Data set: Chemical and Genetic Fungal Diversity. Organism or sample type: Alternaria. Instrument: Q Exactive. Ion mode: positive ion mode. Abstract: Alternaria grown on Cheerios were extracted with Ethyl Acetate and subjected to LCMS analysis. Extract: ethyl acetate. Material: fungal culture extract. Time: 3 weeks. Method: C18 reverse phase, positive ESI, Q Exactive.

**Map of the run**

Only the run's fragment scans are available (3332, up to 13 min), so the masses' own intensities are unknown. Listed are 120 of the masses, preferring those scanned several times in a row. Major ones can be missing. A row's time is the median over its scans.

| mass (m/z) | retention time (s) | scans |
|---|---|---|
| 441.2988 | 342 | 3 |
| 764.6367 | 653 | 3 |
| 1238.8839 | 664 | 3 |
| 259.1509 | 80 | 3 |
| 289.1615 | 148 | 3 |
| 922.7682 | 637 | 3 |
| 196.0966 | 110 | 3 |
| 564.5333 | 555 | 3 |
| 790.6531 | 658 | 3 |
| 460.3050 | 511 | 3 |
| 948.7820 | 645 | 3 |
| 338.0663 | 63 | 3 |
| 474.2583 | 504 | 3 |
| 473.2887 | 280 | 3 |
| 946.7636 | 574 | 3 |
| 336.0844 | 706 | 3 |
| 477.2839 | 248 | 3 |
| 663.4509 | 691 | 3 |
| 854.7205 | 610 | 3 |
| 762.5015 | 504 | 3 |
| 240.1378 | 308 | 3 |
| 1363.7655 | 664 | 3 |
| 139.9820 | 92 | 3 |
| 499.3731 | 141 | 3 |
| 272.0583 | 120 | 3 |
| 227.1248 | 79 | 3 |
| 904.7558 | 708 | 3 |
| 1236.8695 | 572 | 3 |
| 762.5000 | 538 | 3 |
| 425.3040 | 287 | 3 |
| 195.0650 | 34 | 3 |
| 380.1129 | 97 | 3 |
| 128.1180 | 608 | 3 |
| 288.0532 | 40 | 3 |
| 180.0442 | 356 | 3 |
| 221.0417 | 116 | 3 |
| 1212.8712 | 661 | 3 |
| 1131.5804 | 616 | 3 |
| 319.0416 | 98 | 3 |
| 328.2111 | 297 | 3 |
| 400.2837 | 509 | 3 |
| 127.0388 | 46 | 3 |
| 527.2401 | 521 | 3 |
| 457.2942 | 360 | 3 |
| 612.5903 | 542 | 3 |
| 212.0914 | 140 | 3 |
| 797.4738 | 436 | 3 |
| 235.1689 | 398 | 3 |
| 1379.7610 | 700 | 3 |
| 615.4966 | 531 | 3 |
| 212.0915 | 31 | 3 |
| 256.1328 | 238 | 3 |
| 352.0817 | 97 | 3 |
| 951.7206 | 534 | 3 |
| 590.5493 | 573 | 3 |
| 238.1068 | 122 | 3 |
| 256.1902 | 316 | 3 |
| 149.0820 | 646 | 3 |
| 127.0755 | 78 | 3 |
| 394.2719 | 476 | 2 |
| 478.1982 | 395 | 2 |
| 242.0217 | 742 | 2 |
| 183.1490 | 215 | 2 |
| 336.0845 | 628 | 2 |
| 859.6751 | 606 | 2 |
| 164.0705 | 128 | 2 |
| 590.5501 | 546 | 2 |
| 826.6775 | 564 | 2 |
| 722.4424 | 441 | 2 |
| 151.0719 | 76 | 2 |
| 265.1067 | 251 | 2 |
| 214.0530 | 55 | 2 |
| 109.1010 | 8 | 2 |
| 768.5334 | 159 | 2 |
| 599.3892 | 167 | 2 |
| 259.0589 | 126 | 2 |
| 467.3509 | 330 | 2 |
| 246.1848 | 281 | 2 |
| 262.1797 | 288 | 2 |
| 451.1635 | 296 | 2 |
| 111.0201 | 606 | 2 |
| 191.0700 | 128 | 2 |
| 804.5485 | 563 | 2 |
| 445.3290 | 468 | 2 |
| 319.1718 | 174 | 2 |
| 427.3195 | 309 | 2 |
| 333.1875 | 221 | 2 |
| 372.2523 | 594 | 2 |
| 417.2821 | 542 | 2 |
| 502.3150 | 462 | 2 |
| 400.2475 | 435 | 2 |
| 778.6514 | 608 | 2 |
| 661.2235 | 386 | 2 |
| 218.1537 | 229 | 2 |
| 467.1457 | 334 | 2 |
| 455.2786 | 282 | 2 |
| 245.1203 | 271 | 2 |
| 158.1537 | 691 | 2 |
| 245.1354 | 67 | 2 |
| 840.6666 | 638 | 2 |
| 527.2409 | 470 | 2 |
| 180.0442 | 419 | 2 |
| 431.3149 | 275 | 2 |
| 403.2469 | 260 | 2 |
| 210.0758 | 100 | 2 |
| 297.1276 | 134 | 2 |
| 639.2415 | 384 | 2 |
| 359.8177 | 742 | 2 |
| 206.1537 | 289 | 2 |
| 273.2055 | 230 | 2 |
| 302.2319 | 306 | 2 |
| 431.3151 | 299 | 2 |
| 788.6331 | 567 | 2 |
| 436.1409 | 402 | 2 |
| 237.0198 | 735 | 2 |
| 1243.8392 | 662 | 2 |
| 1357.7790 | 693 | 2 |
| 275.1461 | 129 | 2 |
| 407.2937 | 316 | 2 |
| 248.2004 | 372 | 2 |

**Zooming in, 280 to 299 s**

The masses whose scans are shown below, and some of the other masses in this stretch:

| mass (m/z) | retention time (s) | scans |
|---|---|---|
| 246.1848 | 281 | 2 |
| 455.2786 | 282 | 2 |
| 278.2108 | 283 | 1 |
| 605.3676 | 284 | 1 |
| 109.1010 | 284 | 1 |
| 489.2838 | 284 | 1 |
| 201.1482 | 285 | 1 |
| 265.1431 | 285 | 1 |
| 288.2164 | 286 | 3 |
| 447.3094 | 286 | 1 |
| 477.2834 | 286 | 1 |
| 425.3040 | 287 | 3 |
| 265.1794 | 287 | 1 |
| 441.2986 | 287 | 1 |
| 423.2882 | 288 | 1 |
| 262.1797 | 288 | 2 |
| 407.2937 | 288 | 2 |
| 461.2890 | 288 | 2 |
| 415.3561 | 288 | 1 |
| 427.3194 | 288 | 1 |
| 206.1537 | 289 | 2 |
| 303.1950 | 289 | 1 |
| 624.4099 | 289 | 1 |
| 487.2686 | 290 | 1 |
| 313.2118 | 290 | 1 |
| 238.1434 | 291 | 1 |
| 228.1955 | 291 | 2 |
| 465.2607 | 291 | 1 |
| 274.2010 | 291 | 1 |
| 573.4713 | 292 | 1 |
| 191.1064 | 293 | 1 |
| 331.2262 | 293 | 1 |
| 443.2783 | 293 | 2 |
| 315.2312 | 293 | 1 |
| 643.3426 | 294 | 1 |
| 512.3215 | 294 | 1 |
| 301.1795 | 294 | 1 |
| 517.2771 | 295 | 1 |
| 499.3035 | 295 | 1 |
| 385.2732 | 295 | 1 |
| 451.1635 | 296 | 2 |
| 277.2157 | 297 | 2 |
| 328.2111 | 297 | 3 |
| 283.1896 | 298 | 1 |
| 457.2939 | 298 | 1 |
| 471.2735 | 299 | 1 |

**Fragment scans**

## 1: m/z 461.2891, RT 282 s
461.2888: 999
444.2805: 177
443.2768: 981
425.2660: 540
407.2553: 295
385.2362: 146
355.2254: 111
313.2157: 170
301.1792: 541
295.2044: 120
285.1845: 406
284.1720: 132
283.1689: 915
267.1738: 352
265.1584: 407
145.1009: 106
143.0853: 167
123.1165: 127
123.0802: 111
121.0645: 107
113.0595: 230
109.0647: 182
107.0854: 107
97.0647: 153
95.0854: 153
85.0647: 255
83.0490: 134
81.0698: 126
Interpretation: Ion C27H41O6+, likely [M+H]+ of C27H40O6; structure open. (p = 0.72).
Fragment ions: 461.2888 C27H41O6+ (precursor); 385.2362 C24H33O4+ loss of C3H8O2; 355.2254 C23H31O3+; 313.2157 C21H29O2+; 301.1792 C19H25O3+; 295.2044 C21H27O+; 285.1845 C19H25O2+; 283.1689 C19H23O2+; 267.1738 C19H23O+; 145.1009 C11H13+; 143.0853 C11H11+; 123.1165 C9H15+; 123.0802 C8H11O+; 121.0645 C8H9O+; 113.0595 C6H9O2+; 109.0647 C7H9O+; 107.0854 C8H11+; 97.0647 C6H9O+; 95.0854 C7H11+; 85.0647 C5H9O+; 83.0490 C5H7O+; 81.0698 C6H9+

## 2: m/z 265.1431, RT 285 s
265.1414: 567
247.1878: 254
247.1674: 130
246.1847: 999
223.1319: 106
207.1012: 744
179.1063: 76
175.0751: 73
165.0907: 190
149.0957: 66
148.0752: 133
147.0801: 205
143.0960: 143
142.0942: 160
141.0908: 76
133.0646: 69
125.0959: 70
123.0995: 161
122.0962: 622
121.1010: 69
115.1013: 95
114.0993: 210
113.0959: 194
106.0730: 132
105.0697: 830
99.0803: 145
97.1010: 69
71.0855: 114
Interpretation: Mass differences fit C2H2O to 223.1319. Low-mass fragments fit 149.0957 C10H13O+, 141.0908 C8H13O2+, 125.0959 C8H13O+, 122.0962 C8H12N+, 121.1010 C9H13+, 113.0959 C7H13O+, 105.0697 C8H9+, 99.0803 C6H11O+, 97.1010 C7H13+, 71.0855 C5H11+. Formula: undetermined. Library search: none.

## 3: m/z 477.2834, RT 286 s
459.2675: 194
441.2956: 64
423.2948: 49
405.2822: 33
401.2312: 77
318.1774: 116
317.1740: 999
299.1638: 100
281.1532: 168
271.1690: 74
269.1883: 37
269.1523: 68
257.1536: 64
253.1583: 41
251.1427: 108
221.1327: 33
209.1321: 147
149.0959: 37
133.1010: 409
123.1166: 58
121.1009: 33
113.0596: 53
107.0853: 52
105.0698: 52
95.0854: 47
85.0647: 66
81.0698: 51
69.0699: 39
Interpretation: Ion C27H41O7+, likely [M+H]+ of C27H40O7; structure open. (p = 0.90).
Fragment ions: 401.2312 C24H33O5+ loss of C3H8O2; 317.1740 C19H25O4+; 299.1638 C19H23O3+; 271.1690 C18H23O2+; 269.1523 C18H21O2+; 257.1536 C17H21O2+; 253.1583 C18H21O+; 251.1427 C18H19O+; 209.1321 C16H17+; 133.1010 C10H13+; 123.1166 C9H15+; 113.0596 C6H9O2+; 107.0853 C8H11+; 105.0698 C8H9+; 95.0854 C7H11+; 85.0647 C5H9O+; 81.0698 C6H9+

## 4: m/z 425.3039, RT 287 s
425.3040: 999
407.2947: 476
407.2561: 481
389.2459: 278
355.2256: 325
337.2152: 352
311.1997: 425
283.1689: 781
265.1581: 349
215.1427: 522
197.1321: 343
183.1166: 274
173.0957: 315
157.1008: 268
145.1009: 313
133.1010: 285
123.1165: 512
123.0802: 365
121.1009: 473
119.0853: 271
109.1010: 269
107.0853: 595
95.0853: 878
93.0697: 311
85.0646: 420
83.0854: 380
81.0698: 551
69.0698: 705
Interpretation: Tentative composition C28H41O3+. A better scan would help confirm this. (p = 0.76).
Fragment ions: 425.3040 C28H41O3+ (precursor); 407.2947 C28H39O2+ loss of H2O; 355.2256 C23H31O3+ loss of C5H10; 337.2152 C23H29O2+ loss of C5H12O; 311.1997 C21H27O2+; 283.1689 C19H23O2+; 265.1581 C19H21O+; 215.1427 C15H19O+; 197.1321 C15H17+; 183.1166 C14H15+; 173.0957 C12H13O+; 157.1008 C12H13+; 145.1009 C11H13+; 133.1010 C10H13+; 123.1165 C9H15+; 123.0802 C8H11O+; 121.1009 C9H13+; 119.0853 C9H11+; 109.1010 C8H13+; 107.0853 C8H11+; 95.0853 C7H11+; 93.0697 C7H9+; 85.0646 C5H9O+; 83.0854 C6H11+; 81.0698 C6H9+; 69.0698 C5H9+

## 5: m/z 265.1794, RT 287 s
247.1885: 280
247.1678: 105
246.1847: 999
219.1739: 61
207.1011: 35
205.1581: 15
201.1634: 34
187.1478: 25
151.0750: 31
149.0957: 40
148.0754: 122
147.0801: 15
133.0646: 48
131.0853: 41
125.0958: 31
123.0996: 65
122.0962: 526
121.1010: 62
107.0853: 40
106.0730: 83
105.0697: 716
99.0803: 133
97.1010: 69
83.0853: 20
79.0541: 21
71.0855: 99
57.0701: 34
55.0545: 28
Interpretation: The ion is C16H25O3+. Some main peaks are unassigned, so the spectrum may be mixed.

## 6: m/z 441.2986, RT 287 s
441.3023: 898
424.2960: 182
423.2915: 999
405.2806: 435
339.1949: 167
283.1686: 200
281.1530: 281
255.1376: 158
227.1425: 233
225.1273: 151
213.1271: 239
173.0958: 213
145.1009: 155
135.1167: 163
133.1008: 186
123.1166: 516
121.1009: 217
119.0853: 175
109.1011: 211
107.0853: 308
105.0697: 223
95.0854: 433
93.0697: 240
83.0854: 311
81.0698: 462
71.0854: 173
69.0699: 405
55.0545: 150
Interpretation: Low-mass fragments fit 145.1009 C11H13+, 135.1167 C10H15+, 133.1008 C10H13+, 123.1166 C9H15+, 121.1009 C9H13+, 119.0853 C9H11+, 109.1011 C8H13+, 107.0853 C8H11+, 105.0697 C8H9+, 95.0854 C7H11+, 93.0697 C7H9+, 83.0854 C6H11+, 81.0698 C6H9+, 71.0854 C5H11+, 69.0699 C5H9+, 55.0545 C4H7+. Formula: undetermined. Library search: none.

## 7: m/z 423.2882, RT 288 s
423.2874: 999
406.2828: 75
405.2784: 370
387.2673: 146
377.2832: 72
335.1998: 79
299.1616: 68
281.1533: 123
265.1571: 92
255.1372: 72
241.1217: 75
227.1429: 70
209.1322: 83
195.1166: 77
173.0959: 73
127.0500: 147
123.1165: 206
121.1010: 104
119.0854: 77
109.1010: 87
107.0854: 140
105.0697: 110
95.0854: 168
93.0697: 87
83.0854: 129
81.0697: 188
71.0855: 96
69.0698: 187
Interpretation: The ion is C28H39O3+. (p = 1.00).
Fragment ions: 423.2874 C28H39O3+ (precursor); 405.2784 C28H37O2+ loss of H2O; 387.2673 C28H35O+ loss of 2 H2O; 377.2832 C27H37O+ loss of CH2O2; 335.1998 C23H27O2+ loss of C5H12O; 281.1533 C19H21O2+; 255.1372 C17H19O2+; 241.1217 C16H17O2+; 227.1429 C16H19O+; 209.1322 C16H17+; 195.1166 C15H15+; 173.0959 C12H13O+; 123.1165 C9H15+; 121.1010 C9H13+; 119.0854 C9H11+; 109.1010 C8H13+; 107.0854 C8H11+; 105.0697 C8H9+; 95.0854 C7H11+; 93.0697 C7H9+; 83.0854 C6H11+; 81.0697 C6H9+; 71.0855 C5H11+; 69.0698 C5H9+

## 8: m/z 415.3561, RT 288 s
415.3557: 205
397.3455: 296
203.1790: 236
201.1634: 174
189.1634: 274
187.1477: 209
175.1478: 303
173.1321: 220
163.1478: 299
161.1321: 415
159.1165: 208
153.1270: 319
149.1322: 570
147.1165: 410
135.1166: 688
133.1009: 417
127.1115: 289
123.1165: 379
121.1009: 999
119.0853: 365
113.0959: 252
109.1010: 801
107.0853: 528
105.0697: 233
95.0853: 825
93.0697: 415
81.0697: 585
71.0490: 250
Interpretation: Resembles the [M+H-H2O]+ spectrum of 24(S)-hydroxycholesterol (CC(C)C(O)CCC(C)C1CCC2C3CC=C4CC(O)CCC4(C)C3CCC12C, m/z 385.3465); the precursor differs by +CH2O. Ion formula C28H47O2+.
Fragment ions: 415.3557 C28H47O2+ (precursor); 397.3455 C28H45O+ loss of H2O; 203.1790 C15H23+; 201.1634 C15H21+; 189.1634 C14H21+; 187.1477 C14H19+; 175.1478 C13H19+; 173.1321 C13H17+; 163.1478 C12H19+; 161.1321 C12H17+; 159.1165 C12H15+; 153.1270 C10H17O+; 149.1322 C11H17+; 147.1165 C11H15+; 135.1166 C10H15+; 133.1009 C10H13+; 127.1115 C8H15O+; 123.1165 C9H15+; 121.1009 C9H13+; 119.0853 C9H11+; 113.0959 C7H13O+; 109.1010 C8H13+; 107.0853 C8H11+; 105.0697 C8H9+; 95.0853 C7H11+; 93.0697 C7H9+; 81.0697 C6H9+; 71.0490 C4H7O+

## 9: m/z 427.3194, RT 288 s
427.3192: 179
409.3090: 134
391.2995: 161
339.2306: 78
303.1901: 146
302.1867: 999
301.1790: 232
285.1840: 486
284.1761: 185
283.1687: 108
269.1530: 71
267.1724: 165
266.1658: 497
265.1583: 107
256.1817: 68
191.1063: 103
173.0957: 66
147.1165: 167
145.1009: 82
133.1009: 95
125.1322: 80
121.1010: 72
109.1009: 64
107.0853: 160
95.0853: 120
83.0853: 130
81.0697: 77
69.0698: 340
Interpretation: Tentative composition C28H43O3+. (p = 0.88). Class: Steroids and steroid derivatives.
Fragment ions: 427.3192 C28H43O3+ (precursor); 409.3090 C28H41O2+ loss of H2O; 391.2995 C28H39O+ loss of 2 H2O; 339.2306 C23H31O2+ loss of C5H12O; 302.1867 C19H26O3+•; 301.1790 C19H25O3+; 285.1840 C19H25O2+; 284.1761 C19H24O2+•; 283.1687 C19H23O2+; 269.1530 C18H21O2+; 266.1658 C19H22O+•; 191.1063 C12H15O2+; 173.0957 C12H13O+; 147.1165 C11H15+; 145.1009 C11H13+; 133.1009 C10H13+; 125.1322 C9H17+; 121.1010 C9H13+; 109.1009 C8H13+; 107.0853 C8H11+; 95.0853 C7H11+; 83.0853 C6H11+; 81.0697 C6H9+; 69.0698 C5H9+

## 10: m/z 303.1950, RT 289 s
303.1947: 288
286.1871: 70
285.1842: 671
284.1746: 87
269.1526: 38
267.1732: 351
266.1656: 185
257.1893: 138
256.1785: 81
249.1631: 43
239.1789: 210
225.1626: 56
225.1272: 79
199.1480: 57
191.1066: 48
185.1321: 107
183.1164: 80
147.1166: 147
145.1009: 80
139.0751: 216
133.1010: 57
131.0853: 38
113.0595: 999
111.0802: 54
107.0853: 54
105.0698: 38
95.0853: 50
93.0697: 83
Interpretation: The ion is C19H27O3+. (p = 1.00).
Fragment ions: 303.1947 C19H27O3+ (precursor); 285.1842 C19H25O2+ loss of H2O; 267.1732 C19H23O+ loss of 2 H2O; 266.1656 C19H22O+•; 257.1893 C18H25O+ loss of CH2O2; 249.1631 C19H21+ loss of 3 H2O; 239.1789 C18H23+ loss of CH2O2 + H2O; 225.1626 C17H21+ loss of C2H6O3; 225.1272 C16H17O+; 199.1480 C15H19+; 191.1066 C12H15O2+; 185.1321 C14H17+; 183.1164 C14H15+; 147.1166 C11H15+; 145.1009 C11H13+; 139.0751 C8H11O2+; 133.1010 C10H13+; 113.0595 C6H9O2+; 111.0802 C7H11O+; 107.0853 C8H11+; 95.0853 C7H11+; 93.0697 C7H9+

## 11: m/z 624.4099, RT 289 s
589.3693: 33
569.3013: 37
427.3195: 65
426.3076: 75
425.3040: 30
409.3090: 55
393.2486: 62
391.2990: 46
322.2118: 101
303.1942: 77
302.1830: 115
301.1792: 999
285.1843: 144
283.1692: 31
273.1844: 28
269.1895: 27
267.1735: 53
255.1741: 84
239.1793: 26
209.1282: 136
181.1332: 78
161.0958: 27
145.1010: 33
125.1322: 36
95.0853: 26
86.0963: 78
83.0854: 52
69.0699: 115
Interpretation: Low-mass fragments fit 86.0963 C5H12N+, 83.0854 C6H11+, 69.0699 C5H9+. Formula: undetermined. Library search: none.

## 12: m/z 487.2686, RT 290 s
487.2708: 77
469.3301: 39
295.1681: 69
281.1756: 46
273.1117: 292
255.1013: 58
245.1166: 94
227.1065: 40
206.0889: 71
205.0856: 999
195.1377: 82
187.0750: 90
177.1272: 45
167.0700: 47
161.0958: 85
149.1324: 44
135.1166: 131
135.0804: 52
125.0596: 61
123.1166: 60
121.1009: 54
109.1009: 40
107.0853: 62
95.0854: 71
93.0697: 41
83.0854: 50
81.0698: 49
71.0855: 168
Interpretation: Tentative composition C28H39O7+. A better scan would help confirm this. (p = 0.88).
Fragment ions: 487.2708 C28H39O7+ (precursor); 295.1681 C20H23O2+; 273.1117 C16H17O4+; 255.1013 C16H15O3+; 245.1166 C15H17O3+; 227.1065 C15H15O2+; 205.0856 C12H13O3+; 195.1377 C12H19O2+; 187.0750 C12H11O2+; 177.1272 C12H17O+; 167.0700 C9H11O3+; 161.0958 C11H13O+; 149.1324 C11H17+; 135.1166 C10H15+; 135.0804 C9H11O+; 125.0596 C7H9O2+; 123.1166 C9H15+; 121.1009 C9H13+; 107.0853 C8H11+; 95.0854 C7H11+; 93.0697 C7H9+; 83.0854 C6H11+; 81.0698 C6H9+; 71.0855 C5H11+

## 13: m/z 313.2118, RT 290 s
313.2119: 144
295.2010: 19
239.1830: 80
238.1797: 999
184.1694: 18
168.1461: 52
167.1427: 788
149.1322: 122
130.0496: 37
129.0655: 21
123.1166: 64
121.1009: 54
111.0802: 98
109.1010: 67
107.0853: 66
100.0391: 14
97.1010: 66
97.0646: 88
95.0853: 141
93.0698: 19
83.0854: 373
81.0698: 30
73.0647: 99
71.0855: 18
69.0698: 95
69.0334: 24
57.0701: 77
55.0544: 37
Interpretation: The ion is C16H29N2O4+. (p = 0.97).
Fragment ions: 313.2119 C16H29N2O4+ (precursor); 238.1797 C14H24NO2+ loss of C2H5NO2; 167.1427 C11H19O+; 149.1322 C11H17+; 123.1166 C9H15+; 121.1009 C9H13+; 111.0802 C7H11O+; 109.1010 C8H13+; 107.0853 C8H11+; 97.1010 C7H13+; 97.0646 C6H9O+; 95.0853 C7H11+; 83.0854 C6H11+; 73.0647 C4H9O+; 69.0698 C5H9+; 57.0701 C4H9+

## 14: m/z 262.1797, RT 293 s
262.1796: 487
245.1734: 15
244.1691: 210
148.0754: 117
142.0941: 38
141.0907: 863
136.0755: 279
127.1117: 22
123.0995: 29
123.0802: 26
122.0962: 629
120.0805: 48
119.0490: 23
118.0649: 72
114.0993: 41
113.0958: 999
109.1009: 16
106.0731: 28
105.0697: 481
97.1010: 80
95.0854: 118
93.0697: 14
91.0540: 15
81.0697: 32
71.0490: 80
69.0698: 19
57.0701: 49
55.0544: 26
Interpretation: The ion is C16H24NO2+. (p = 1.00).
Fragment ions: 262.1796 C16H24NO2+ (precursor); 244.1691 C16H22NO+ loss of H2O; 148.0754 C9H10NO+; 141.0907 C8H13O2+; 136.0755 C8H10NO+; 122.0962 C8H12N+; 120.0805 C8H10N+; 118.0649 C8H8N+; 113.0958 C7H13O+; 105.0697 C8H9+; 97.1010 C7H13+; 95.0854 C7H11+; 71.0490 C4H7O+; 57.0701 C4H9+

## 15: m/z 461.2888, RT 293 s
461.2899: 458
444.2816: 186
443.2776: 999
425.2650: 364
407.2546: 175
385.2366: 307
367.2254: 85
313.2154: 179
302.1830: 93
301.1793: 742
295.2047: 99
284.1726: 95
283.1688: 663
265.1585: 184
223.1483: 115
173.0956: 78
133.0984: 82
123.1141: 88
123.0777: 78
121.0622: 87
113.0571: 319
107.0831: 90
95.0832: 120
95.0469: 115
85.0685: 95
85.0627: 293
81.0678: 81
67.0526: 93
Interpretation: The ion is C27H41O6+. A better scan would help confirm this. (p = 0.97).
Fragment ions: 461.2899 C27H41O6+ (precursor); 443.2776 C27H39O5+ loss of H2O; 385.2366 C24H33O4+ loss of C3H8O2; 367.2254 C24H31O3+; 313.2154 C21H29O2+; 301.1793 C19H25O3+; 295.2047 C21H27O+; 283.1688 C19H23O2+; 223.1483 C17H19+; 173.0956 C12H13O+

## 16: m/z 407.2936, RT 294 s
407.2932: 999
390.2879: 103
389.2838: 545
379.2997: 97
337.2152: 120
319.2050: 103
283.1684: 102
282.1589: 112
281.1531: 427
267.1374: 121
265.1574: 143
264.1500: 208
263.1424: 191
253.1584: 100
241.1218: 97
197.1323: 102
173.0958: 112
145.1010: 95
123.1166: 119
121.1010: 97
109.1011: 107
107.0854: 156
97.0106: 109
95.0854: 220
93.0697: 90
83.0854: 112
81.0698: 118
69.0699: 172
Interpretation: Tentative composition C28H39O2+. (p = 0.78).
Fragment ions: 407.2932 C28H39O2+ (precursor); 389.2838 C28H37O+ loss of H2O; 379.2997 C27H39O+ loss of CO; 337.2152 C23H29O2+ loss of C5H10; 319.2050 C23H27O+ loss of C5H12O; 283.1684 C19H23O2+; 281.1531 C19H21O2+; 267.1374 C18H19O2+; 265.1574 C19H21O+; 264.1500 C19H20O+•; 263.1424 C19H19O+; 253.1584 C18H21O+; 241.1218 C16H17O2+; 197.1323 C15H17+; 173.0958 C12H13O+; 145.1010 C11H13+; 123.1166 C9H15+; 121.1010 C9H13+; 109.1011 C8H13+; 107.0854 C8H11+; 95.0854 C7H11+; 93.0697 C7H9+; 83.0854 C6H11+; 81.0698 C6H9+; 69.0699 C5H9+

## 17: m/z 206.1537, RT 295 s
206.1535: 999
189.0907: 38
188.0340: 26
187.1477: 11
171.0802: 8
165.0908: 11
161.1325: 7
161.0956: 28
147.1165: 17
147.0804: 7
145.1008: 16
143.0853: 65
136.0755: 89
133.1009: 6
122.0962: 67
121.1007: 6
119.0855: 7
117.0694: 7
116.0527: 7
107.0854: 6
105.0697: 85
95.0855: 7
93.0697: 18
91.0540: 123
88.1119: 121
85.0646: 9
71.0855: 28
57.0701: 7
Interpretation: Ion C13H20NO+, likely [M+H]+ of C13H19NO; structure open. (p = 0.99).
Fragment ions: 206.1535 C13H20NO+ (precursor); 161.1325 C12H17+ loss of CH3NO; 161.0956 C11H13O+ loss of C2H7N; 147.1165 C11H15+ loss of C2H5NO; 147.0804 C10H11O+ loss of C3H9N; 145.1008 C11H13+ loss of C2H7NO; 143.0853 C11H11+; 136.0755 C8H10NO+ loss of C5H10; 133.1009 C10H13+ loss of C3H7NO; 122.0962 C8H12N+ loss of C5H8O; 121.1007 C9H13+ loss of C4H7NO; 119.0855 C9H11+ loss of C4H9NO; 117.0694 C9H9+ loss of C4H11NO; 107.0854 C8H11+ loss of C5H9NO; 105.0697 C8H9+; 95.0855 C7H11+; 93.0697 C7H9+; 91.0540 C7H7+; 88.1119 C5H14N+; 85.0646 C5H9O+; 71.0855 C5H11+; 57.0701 C4H9+

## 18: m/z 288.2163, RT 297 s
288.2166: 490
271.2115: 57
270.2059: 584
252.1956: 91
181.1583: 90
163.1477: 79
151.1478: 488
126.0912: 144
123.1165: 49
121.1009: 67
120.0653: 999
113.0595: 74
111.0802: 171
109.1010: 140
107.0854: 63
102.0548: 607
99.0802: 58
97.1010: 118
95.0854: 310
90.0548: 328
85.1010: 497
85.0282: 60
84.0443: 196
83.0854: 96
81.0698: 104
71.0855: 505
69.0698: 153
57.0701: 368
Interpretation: The ion is C15H30NO4+. (p = 1.00). Class: Carboxylic acids and derivatives.
Fragment ions: 288.2166 C15H30NO4+ (precursor); 270.2059 C15H28NO3+ loss of H2O; 252.1956 C15H26NO2+ loss of 2 H2O; 181.1583 C12H21O+; 163.1477 C12H19+; 151.1478 C11H19+; 126.0912 C7H12NO+; 123.1165 C9H15+; 121.1009 C9H13+; 120.0653 C4H10NO3+; 113.0595 C6H9O2+; 111.0802 C7H11O+; 109.1010 C8H13+; 107.0854 C8H11+; 102.0548 C4H8NO2+; 99.0802 C6H11O+; 97.1010 C7H13+; 95.0854 C7H11+; 90.0548 C3H8NO2+; 85.1010 C6H13+; 85.0282 C4H5O2+; 84.0443 C4H6NO+; 83.0854 C6H11+; 81.0698 C6H9+; 71.0855 C5H11+; 69.0698 C5H9+; 57.0701 C4H9+

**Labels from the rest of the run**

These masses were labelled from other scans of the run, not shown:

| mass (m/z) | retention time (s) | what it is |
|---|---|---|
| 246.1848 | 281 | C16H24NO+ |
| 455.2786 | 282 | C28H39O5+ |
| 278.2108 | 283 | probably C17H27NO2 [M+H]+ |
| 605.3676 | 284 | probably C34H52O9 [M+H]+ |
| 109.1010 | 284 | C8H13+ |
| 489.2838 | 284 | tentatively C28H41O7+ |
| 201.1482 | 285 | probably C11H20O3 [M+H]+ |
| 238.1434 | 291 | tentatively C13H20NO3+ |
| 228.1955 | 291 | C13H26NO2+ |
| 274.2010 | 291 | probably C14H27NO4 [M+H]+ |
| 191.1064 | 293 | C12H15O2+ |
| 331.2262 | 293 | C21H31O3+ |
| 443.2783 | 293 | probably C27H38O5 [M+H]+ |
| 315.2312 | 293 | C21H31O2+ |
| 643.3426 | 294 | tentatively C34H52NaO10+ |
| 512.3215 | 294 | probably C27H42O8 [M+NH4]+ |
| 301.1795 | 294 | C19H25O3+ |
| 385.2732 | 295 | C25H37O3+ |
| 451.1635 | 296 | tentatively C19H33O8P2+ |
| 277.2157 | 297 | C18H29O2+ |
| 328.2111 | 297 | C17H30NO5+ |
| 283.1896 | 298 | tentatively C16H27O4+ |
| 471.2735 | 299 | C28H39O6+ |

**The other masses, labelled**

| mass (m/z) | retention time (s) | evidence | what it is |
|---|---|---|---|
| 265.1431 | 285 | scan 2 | not assigned |
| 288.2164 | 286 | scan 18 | C15H30NO4+ |
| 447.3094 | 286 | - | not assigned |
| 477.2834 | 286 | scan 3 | probably C27H40O7 [M+H]+ |
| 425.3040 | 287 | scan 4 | tentatively C28H41O3+ |
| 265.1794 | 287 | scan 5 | probably C16H25O3+ (the spectrum may be mixed) |
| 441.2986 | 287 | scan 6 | not assigned |
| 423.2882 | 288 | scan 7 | C28H39O3+ |
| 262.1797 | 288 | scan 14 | C16H24NO2+ |
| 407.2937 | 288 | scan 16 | tentatively C28H39O2+ |
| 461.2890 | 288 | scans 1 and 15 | probably C27H40O6 [M+H]+ |
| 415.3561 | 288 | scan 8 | C28H47O2+ |
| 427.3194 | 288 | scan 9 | tentatively C28H43O3+ |
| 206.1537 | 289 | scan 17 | probably C13H19NO [M+H]+ |
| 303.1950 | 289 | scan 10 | C19H27O3+ |
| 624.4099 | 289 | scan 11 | not assigned |
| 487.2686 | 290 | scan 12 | tentatively C28H39O7+ |
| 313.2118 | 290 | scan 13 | C16H29N2O4+ |
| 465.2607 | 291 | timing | probably [M+Na]+ of the molecule that gives 443.2783 (C27H38O5) |
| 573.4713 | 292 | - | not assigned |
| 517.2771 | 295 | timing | probably [M+Na]+ of the molecule that gives 512.3215 (C27H42O8) |
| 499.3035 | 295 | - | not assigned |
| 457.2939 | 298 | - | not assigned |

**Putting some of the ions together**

- At 293 s, 2 masses probably come from one molecule, C27H38O5: 443.2783 [M+H]+ and 465.2607 [M+Na]+.
- At 294 s, 2 masses probably come from one molecule, C27H42O8: 512.3215 [M+NH4]+ and 517.2771 [M+Na]+.